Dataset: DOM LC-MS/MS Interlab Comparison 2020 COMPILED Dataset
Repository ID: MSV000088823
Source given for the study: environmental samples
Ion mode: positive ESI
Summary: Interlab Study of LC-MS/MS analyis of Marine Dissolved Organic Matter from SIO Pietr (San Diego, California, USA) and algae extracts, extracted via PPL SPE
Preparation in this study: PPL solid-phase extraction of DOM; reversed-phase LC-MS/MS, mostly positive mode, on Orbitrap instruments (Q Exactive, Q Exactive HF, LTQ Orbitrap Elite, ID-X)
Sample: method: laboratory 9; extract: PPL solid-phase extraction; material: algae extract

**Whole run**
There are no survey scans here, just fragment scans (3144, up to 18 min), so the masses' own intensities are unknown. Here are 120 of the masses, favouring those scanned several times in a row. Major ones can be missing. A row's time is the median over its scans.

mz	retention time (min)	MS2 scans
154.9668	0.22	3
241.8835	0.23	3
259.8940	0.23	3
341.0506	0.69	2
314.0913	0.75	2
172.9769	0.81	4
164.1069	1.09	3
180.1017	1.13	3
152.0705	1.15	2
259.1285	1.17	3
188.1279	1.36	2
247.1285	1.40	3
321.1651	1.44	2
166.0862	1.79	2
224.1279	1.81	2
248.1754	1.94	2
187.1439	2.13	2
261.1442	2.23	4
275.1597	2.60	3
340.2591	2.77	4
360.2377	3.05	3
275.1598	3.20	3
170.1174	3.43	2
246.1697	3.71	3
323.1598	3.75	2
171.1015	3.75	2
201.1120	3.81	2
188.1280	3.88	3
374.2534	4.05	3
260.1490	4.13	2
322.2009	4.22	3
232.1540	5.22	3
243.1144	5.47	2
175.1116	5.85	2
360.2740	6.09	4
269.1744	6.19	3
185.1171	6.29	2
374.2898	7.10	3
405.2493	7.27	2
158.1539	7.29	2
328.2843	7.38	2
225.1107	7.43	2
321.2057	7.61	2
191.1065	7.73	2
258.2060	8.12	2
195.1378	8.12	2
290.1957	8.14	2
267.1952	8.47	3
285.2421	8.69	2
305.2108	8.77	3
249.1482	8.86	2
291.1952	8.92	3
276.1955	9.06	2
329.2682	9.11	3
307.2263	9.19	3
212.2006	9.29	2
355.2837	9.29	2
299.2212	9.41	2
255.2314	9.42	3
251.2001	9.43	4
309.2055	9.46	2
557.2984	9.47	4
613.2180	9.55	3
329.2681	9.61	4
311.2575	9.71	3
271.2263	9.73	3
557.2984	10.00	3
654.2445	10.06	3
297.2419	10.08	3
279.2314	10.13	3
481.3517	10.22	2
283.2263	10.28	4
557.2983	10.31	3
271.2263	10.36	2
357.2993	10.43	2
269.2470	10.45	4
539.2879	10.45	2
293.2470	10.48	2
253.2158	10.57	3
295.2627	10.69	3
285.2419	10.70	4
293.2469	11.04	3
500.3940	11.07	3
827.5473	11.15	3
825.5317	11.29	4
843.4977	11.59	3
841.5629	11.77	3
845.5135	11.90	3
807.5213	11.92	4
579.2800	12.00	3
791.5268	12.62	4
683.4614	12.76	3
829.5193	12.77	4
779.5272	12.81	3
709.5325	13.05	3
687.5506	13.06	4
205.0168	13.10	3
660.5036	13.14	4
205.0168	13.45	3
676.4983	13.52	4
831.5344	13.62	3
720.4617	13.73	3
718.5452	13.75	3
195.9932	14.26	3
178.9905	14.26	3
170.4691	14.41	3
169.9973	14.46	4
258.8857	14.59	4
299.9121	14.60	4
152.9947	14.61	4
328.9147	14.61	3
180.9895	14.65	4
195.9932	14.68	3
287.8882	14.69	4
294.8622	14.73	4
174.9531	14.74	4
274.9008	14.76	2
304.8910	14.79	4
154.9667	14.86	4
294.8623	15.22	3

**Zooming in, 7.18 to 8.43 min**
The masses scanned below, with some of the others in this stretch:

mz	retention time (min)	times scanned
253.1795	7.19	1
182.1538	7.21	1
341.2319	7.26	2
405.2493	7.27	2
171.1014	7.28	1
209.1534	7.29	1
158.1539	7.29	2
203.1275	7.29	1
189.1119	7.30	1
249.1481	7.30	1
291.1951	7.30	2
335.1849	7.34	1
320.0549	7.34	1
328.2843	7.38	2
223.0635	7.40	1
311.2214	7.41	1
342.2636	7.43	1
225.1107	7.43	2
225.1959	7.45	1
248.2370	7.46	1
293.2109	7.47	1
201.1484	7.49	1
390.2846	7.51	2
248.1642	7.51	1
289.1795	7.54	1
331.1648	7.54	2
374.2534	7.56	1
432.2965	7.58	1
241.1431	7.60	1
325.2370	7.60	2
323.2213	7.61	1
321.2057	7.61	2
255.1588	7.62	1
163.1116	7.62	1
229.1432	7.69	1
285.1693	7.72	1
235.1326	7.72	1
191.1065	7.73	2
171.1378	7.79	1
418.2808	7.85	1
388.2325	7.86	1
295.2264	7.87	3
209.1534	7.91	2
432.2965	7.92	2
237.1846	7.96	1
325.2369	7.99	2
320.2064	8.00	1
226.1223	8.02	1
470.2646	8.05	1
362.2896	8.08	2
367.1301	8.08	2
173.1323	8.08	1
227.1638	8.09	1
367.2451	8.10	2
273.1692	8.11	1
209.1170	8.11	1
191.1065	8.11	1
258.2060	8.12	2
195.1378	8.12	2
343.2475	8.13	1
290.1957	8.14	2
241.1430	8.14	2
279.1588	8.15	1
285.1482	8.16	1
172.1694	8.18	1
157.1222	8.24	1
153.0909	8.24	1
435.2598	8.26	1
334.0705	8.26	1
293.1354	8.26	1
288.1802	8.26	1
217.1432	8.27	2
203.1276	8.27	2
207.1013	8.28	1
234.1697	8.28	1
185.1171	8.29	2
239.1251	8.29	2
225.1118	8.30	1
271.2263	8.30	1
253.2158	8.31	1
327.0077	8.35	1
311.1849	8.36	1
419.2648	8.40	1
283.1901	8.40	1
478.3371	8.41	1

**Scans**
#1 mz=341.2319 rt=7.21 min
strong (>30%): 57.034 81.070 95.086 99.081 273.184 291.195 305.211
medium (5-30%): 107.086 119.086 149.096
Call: Assigned ions: 305.211 C19H29O3+, 291.195 C18H27O3+, 273.184 C18H25O2+, 99.081 C6H11O+. The ion is C19H33O5+.

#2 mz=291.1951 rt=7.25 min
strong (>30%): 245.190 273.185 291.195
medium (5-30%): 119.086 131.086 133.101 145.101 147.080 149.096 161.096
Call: Assigned product ions: 273.185 C18H25O2+, 245.190 C17H25O+, 161.096 C11H13O+, 133.101 C10H13+. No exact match. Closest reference: Prostaglandin A1, CCCCCC(O)C=CC1C=CC(=O)C1CCCCCCC(=O)O ([M+H-H2O]+ 319.2268), shifted by -28.0313 (-C2H4). Ion formula C18H27O3+. The formula is firmer than the structure.

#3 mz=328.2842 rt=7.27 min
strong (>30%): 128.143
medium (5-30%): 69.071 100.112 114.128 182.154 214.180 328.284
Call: The ion is C19H38NO3+.

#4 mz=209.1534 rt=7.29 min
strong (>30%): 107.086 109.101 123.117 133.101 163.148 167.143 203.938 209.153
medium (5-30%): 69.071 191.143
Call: Assigned ions: 163.148 C12H19+, 133.101 C10H13+, 123.117 C9H15+, 109.101 C8H13+. The ion is C13H21O2+.

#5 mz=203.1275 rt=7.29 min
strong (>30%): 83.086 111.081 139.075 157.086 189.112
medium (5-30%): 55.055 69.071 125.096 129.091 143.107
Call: C10H19O4+; most likely C10H18O4 as [M+H]+. No structure assigned. Likely class: Fatty Acyls.
Ranked candidates for C10H18O4 [M+H]+:
  8-ethoxy-8-oxooctanoic acid, CCOC(=O)CCCCCCC(=O)O: 0.18
  Dimethyl suberate, COC(=O)CCCCCCC(=O)OC: 0.13
  Sebacic acid, O=C(O)CCCCCCCCC(=O)O: 0.09
  COC(=O)CCCCCCCC(=O)O: 0.08
  not listed: 0.52

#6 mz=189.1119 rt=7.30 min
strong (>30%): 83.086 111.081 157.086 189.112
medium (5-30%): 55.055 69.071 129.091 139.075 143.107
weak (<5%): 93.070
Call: Peaks explained: 157.086 C8H13O3+, 139.075 C8H11O2+, 111.081 C7H11O+, 83.086 C6H11+. The ion is C9H17O4+.

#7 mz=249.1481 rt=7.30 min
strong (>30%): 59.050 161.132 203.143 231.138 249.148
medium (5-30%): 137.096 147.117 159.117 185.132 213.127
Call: Assigned product ions: 231.138 C15H19O2+, 203.143 C14H19O+, 161.132 C12H17+, 59.050 C3H7O+. The ion is C15H21O3+. Likely class: Prenol lipids.

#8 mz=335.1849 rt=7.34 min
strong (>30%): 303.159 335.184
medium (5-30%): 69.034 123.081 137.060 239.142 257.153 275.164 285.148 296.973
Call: Assigned product ions: 303.159 C18H23O4+, 285.148 C18H21O3+, 257.153 C17H21O2+, 137.060 C8H9O2+. The ion is C19H27O5+.

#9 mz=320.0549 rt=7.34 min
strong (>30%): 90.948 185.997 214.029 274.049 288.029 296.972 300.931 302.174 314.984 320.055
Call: Likely iron adduct ion: FeC11H20O7+.

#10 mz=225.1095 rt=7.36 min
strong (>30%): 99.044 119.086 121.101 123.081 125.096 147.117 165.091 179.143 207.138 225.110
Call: Ion formula probably C10H18NaO4+. A better scan would help confirm this.

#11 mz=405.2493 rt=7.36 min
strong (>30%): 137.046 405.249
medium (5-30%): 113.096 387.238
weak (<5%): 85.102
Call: Peaks explained: 387.238 C21H31N4O3+, 137.046 C5H5N4O+. C21H33N4O4+; most likely C21H32N4O4 as [M+H]+. No structure assigned.
Ranked candidates for C21H32N4O4 [M+H]+:
  O=C(O)CCCCCCCCCCCCCCC(=O)n1cnc2c(=O)[nH]cnc21 (in silico): 0.07
  CCCCCCC(C(=O)CCCCCCCC(=O)O)n1cnc2c(=O)[nH]cnc21 (in silico): 0.03
  not listed: 0.90

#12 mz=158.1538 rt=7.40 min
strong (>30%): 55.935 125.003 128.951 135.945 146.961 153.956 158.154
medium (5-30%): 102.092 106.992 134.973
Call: Losses from the precursor: C4H8 to 102.092. Ion formula probably C9H20NO+. A better scan would help confirm this. Some main peaks are unassigned, so the spectrum may be mixed.

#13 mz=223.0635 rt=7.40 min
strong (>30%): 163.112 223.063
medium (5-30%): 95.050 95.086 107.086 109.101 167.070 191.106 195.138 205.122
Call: By mass alone: 107.086 C8H11+, 95.086 C7H11+, 95.050 C6H7O+.

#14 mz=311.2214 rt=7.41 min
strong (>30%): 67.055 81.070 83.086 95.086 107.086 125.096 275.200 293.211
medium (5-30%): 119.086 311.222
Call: Peaks explained: 293.211 C18H29O3+, 275.200 C18H27O2+, 95.086 C7H11+. The ion is C18H31O4+.

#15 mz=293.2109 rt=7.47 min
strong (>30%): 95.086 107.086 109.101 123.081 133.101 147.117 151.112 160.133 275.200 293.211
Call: Fragments: 275.200 C18H27O2+, 133.101 C10H13+, 123.081 C8H11O+, 95.086 C7H11+. The ion is C18H29O3+.

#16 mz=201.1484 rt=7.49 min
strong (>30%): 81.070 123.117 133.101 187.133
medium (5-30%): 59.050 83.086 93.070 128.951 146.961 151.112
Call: Assigned ions: 187.133 C10H19O3+, 133.101 C10H13+, 123.117 C9H15+. C11H21O3+; most likely C11H20O3 as [M+H]+. No structure assigned.
Ranked candidates for C11H20O3 [M+H]+:
  Methyl 9-oxodecanoate, COC(=O)CCCCCCCC(C)=O: 0.43
  methyl (2S,4S,6R)-2,4,6-trimethyl-7-oxoheptanoate, COC(=O)C(C)CC(C)CC(C)C=O: 0.05
  not listed: 0.52

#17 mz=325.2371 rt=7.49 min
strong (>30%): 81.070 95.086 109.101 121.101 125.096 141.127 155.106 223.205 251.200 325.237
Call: Fragment formulas: 155.106 C9H15O2+, 125.096 C8H13O+. The ion is C19H33O4+.

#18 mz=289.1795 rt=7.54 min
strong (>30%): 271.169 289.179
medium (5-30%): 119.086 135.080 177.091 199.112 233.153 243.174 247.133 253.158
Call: Peaks explained: 271.169 C18H23O2+, 247.133 C15H19O3+, 177.091 C11H13O2+. The ion is C18H25O3+.

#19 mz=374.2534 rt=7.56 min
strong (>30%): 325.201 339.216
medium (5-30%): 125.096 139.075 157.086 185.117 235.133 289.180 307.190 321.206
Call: Peaks explained: 325.201 C18H29O5+, 185.117 C10H17O3+, 157.086 C8H13O3+, 125.096 C8H13O+. C19H36NO6+; most likely C19H32O6 as [M+NH4]+. No structure assigned.

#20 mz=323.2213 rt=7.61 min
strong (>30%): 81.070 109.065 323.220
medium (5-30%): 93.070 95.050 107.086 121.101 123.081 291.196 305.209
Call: The ion is C19H31O4+.

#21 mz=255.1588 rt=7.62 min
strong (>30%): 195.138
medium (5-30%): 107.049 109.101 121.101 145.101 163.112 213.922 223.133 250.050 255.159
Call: Peaks explained: 223.133 C13H19O3+, 195.138 C12H19O2+, 163.112 C11H15O+, 145.101 C11H13+, 121.101 C9H13+, 109.101 C8H13+. The ion is C14H23O4+.

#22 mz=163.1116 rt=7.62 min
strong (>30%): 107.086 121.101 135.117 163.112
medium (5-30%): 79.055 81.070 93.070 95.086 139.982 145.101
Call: Fragment formulas: 135.117 C10H15+, 121.101 C9H13+, 107.086 C8H11+. The ion is C11H15O+.

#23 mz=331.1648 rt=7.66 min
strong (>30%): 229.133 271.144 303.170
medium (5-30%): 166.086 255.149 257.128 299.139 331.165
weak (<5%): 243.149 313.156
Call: Fragment formulas: 303.170 C17H23N2O3+, 229.133 C14H17N2O+. C18H23N2O4+; most likely C18H22N2O4 as [M+H]+. No structure assigned.

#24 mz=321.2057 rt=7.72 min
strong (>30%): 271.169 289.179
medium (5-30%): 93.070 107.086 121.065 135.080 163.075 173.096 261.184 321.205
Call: Comes out with scan 19, and the two masses fit one molecule, C19H32O6, as [M+NH4]+ there and [M+H-2H2O]+ here. So this ion is probably C19H29O4+.

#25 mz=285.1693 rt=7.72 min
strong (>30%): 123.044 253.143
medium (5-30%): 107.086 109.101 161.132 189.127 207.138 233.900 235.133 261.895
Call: Peaks explained: 253.143 C14H21O4+, 235.133 C14H19O3+, 207.138 C13H19O2+, 189.127 C13H17O+, 161.132 C12H17+, 123.044 C7H7O2+. C15H25O5+; most likely C15H24O5 as [M+H]+. No structure assigned.

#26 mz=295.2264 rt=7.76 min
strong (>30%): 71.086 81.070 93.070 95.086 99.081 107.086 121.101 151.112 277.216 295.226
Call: The ion is C18H31O3+.

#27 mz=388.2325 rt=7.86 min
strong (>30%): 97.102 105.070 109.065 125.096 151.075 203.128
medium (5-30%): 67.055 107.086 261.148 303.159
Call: Assigned product ions: 203.128 C10H19O4+, 151.075 C9H11O2+, 125.096 C8H13O+. C19H34NO7+; most likely C19H30O7 as [M+NH4]+. No structure assigned.

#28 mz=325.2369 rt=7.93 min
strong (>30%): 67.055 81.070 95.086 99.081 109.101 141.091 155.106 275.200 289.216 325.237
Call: Assigned product ions: 275.200 C18H27O2+, 95.086 C7H11+, 81.070 C6H9+. The ion is C19H33O4+.

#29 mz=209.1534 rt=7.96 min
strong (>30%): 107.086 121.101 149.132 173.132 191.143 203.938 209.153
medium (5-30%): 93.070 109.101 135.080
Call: Assigned product ions: 191.143 C13H19O+, 173.132 C13H17+, 149.132 C11H17+, 135.080 C9H11O+, 121.101 C9H13+, 107.086 C8H11+. The ion is C13H21O2+.
Ranked candidates for C13H20O2 [M+H]+:
  CC(=O)C=CC12OC1(C)CCCC2(C)C: 0.11
  3,3,5-trimethyl-4-[(E)-3-oxobut-1-enyl]cyclohexan-1-one, CC(=O)C=CC1C(C)CC(=O)CC1(C)C: 0.03
  not listed: 0.86

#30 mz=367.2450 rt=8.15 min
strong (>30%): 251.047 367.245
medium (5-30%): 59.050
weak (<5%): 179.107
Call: The ion is C19H36NaO5+. Another ion of the same compound would help confirm this.

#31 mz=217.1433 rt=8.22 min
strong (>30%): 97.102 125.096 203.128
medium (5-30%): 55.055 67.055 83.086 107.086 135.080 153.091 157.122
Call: Losses from the precursor: C2H4O2 to 157.122. Fragments: 203.128 C10H19O4+, 153.091 C9H13O2+, 135.080 C9H11O+, 125.096 C8H13O+, 107.086 C8H11+, 97.102 C7H13+. Likely Dimethyl azelate, COC(=O)CCCCCCCC(=O)OC (C11H20O4, [M+H]+). Likely class: Fatty Acyls.
Ranked candidates for C11H20O4 [M+H]+:
  Dimethyl azelate, COC(=O)CCCCCCCC(=O)OC: 0.71
  10-Methoxy-10-oxodecanoic acid, COC(=O)CCCCCCCCC(=O)O: 0.04
  not listed: 0.25

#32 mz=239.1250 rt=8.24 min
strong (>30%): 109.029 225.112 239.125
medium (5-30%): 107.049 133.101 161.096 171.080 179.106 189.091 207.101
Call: Comes out with scan 31, and together they fit one molecule, C11H20O4, as [M+H]+ there and [M+Na]+ here. The ion is then C11H20NaO4+.

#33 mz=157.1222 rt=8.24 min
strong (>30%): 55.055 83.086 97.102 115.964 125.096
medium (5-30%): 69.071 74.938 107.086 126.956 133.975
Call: Losses from the precursor: CH4O to 125.096, C2H4O2 to 97.102. Peaks explained: 125.096 C8H13O+, 97.102 C7H13+, 83.086 C6H11+, 55.055 C4H7+. C9H17O2+; most likely C9H16O2 as [M+H]+. No structure assigned.

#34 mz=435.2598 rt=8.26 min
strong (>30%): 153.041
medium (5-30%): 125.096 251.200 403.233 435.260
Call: Losses from the precursor: CH4O to 403.233. Assigned product ions: 403.233 C21H31N4O4+, 251.200 C16H27O2+, 153.041 C5H5N4O2+, 125.096 C8H13O+. Ion formula probably C22H35N4O5+.

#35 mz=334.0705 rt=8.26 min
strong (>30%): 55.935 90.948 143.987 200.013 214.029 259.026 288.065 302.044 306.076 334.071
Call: Likely iron adduct ion: FeC12H22O7+.

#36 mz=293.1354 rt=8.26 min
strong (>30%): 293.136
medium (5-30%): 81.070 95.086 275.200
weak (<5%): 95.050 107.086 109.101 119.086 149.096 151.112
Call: The ion is C14H22NaO5+. Another ion of the same compound would help confirm this.

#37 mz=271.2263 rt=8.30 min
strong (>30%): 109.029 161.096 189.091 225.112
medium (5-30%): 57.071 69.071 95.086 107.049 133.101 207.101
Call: The ion is C16H31O3+. Another ion of the same compound would help confirm this. Some main peaks are unassigned, so the spectrum may be mixed.

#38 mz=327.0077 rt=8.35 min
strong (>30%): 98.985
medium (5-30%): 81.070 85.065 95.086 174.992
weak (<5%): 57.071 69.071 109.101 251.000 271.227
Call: Peaks explained: 109.101 C8H13+, 95.086 C7H11+, 85.065 C5H9O+, 81.070 C6H9+, 69.071 C5H9+, 57.071 C4H9+. The ion is C9H19Cl3O4P+.

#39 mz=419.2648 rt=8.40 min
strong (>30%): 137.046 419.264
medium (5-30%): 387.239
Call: Losses from the precursor: CH4O to 387.239. Fragments: 387.239 C21H31N4O3+, 137.046 C5H5N4O+. C22H35N4O4+; most likely C22H34N4O4 as [M+H]+. No structure assigned.

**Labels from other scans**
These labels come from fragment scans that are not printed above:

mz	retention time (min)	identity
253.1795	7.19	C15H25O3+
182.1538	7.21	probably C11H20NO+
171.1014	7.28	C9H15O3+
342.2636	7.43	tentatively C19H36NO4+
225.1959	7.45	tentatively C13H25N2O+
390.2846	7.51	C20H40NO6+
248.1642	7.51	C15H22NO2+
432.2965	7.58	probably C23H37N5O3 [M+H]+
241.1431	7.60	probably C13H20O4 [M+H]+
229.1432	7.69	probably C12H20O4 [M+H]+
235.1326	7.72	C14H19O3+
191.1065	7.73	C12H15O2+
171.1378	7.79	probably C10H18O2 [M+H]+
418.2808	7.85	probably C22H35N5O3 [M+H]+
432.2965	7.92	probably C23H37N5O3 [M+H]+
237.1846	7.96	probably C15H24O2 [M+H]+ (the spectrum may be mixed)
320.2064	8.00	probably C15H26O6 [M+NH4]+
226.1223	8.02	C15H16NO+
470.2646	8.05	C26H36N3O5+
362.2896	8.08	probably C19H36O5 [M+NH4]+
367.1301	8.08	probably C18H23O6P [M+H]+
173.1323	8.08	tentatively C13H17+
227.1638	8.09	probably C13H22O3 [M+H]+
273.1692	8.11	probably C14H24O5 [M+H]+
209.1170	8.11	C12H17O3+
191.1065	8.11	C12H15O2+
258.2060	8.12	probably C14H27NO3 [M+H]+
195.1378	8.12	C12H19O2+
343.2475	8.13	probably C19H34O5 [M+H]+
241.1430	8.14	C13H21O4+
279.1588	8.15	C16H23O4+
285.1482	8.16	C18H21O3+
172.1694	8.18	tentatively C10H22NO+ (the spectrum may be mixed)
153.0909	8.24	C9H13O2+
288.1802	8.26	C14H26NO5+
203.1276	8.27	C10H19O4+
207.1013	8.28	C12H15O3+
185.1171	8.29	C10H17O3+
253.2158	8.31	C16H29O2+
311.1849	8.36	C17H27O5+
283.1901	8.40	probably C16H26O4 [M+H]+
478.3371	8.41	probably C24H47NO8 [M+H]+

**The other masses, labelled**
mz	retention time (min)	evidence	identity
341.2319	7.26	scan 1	C19H33O5+
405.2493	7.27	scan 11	probably C21H32N4O4 [M+H]+
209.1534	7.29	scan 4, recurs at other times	C13H21O2+ (perhaps background, or a peak's tail)
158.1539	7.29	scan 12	tentatively C9H20NO+ (the spectrum may be mixed)
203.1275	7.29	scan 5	probably C10H18O4 [M+H]+
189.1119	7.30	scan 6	C9H17O4+
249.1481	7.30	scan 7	C15H21O3+
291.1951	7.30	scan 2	C18H27O3+
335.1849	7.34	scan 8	C19H27O5+
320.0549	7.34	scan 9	probably an iron adduct ion
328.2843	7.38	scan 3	C19H38NO3+
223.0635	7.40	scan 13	no label
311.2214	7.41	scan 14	C18H31O4+
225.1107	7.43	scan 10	tentatively C10H18NaO4+
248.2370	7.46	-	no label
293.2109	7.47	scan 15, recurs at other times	C18H29O3+ (perhaps background, or a peak's tail)
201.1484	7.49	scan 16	probably C11H20O3 [M+H]+
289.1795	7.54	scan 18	C18H25O3+
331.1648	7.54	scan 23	probably C18H22N2O4 [M+H]+
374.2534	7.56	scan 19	probably C19H32O6 [M+NH4]+
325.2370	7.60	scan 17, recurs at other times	C19H33O4+ (perhaps background, or a peak's tail)
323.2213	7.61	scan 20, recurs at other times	C19H31O4+ (perhaps background, or a peak's tail)
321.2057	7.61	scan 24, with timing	probably [M+H-2H2O]+ of the molecule that gives 374.2534 (C19H32O6)
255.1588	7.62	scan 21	C14H23O4+
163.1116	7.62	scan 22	C11H15O+
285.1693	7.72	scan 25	probably C15H24O5 [M+H]+
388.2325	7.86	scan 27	probably C19H30O7 [M+NH4]+
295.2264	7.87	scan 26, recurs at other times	C18H31O3+ (perhaps background, or a peak's tail)
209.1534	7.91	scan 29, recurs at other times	C13H21O2+ (perhaps background, or a peak's tail)
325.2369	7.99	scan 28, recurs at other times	C19H33O4+ (perhaps background, or a peak's tail)
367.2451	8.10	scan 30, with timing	probably [M+Na]+ of the molecule that gives 362.2896 (C19H36O5)
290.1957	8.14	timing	probably [M+NH4]+ of the molecule that gives 273.1692 (C14H24O5)
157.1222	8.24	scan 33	probably C9H16O2 [M+H]+
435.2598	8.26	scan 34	tentatively C22H35N4O5+
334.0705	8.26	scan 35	probably an iron adduct ion
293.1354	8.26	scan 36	probably C14H22NaO5+
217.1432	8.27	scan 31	likely Dimethyl azelate, C11H20O4 [M+H]+
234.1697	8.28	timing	probably [M+NH4]+ of the molecule that gives 217.1432 (likely Dimethyl azelate)
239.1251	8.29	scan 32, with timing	probably [M+Na]+ of the molecule that gives 217.1432 (likely Dimethyl azelate)
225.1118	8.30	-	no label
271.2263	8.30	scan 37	probably C16H31O3+ (the spectrum may be mixed)
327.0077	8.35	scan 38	probably C9H19Cl3O4P+
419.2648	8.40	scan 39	probably C22H34N4O4 [M+H]+

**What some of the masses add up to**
- At 7.56 min, 2 masses probably come from one molecule, C19H32O6: 374.2534 [M+NH4]+ and 321.2057 [M+H-2H2O]+.
- At 8.08 min, 2 masses probably come from one molecule, C19H36O5: 362.2896 [M+NH4]+ and 367.2451 [M+Na]+.
- At 8.11 min, 2 masses probably come from one molecule, C14H24O5: 273.1692 [M+H]+ and 290.1957 [M+NH4]+.
- At 8.27 min, 3 masses probably come from one molecule, likely Dimethyl azelate (C11H20O4): 217.1432 [M+H]+, 239.1251 [M+Na]+ and 234.1697 [M+NH4]+.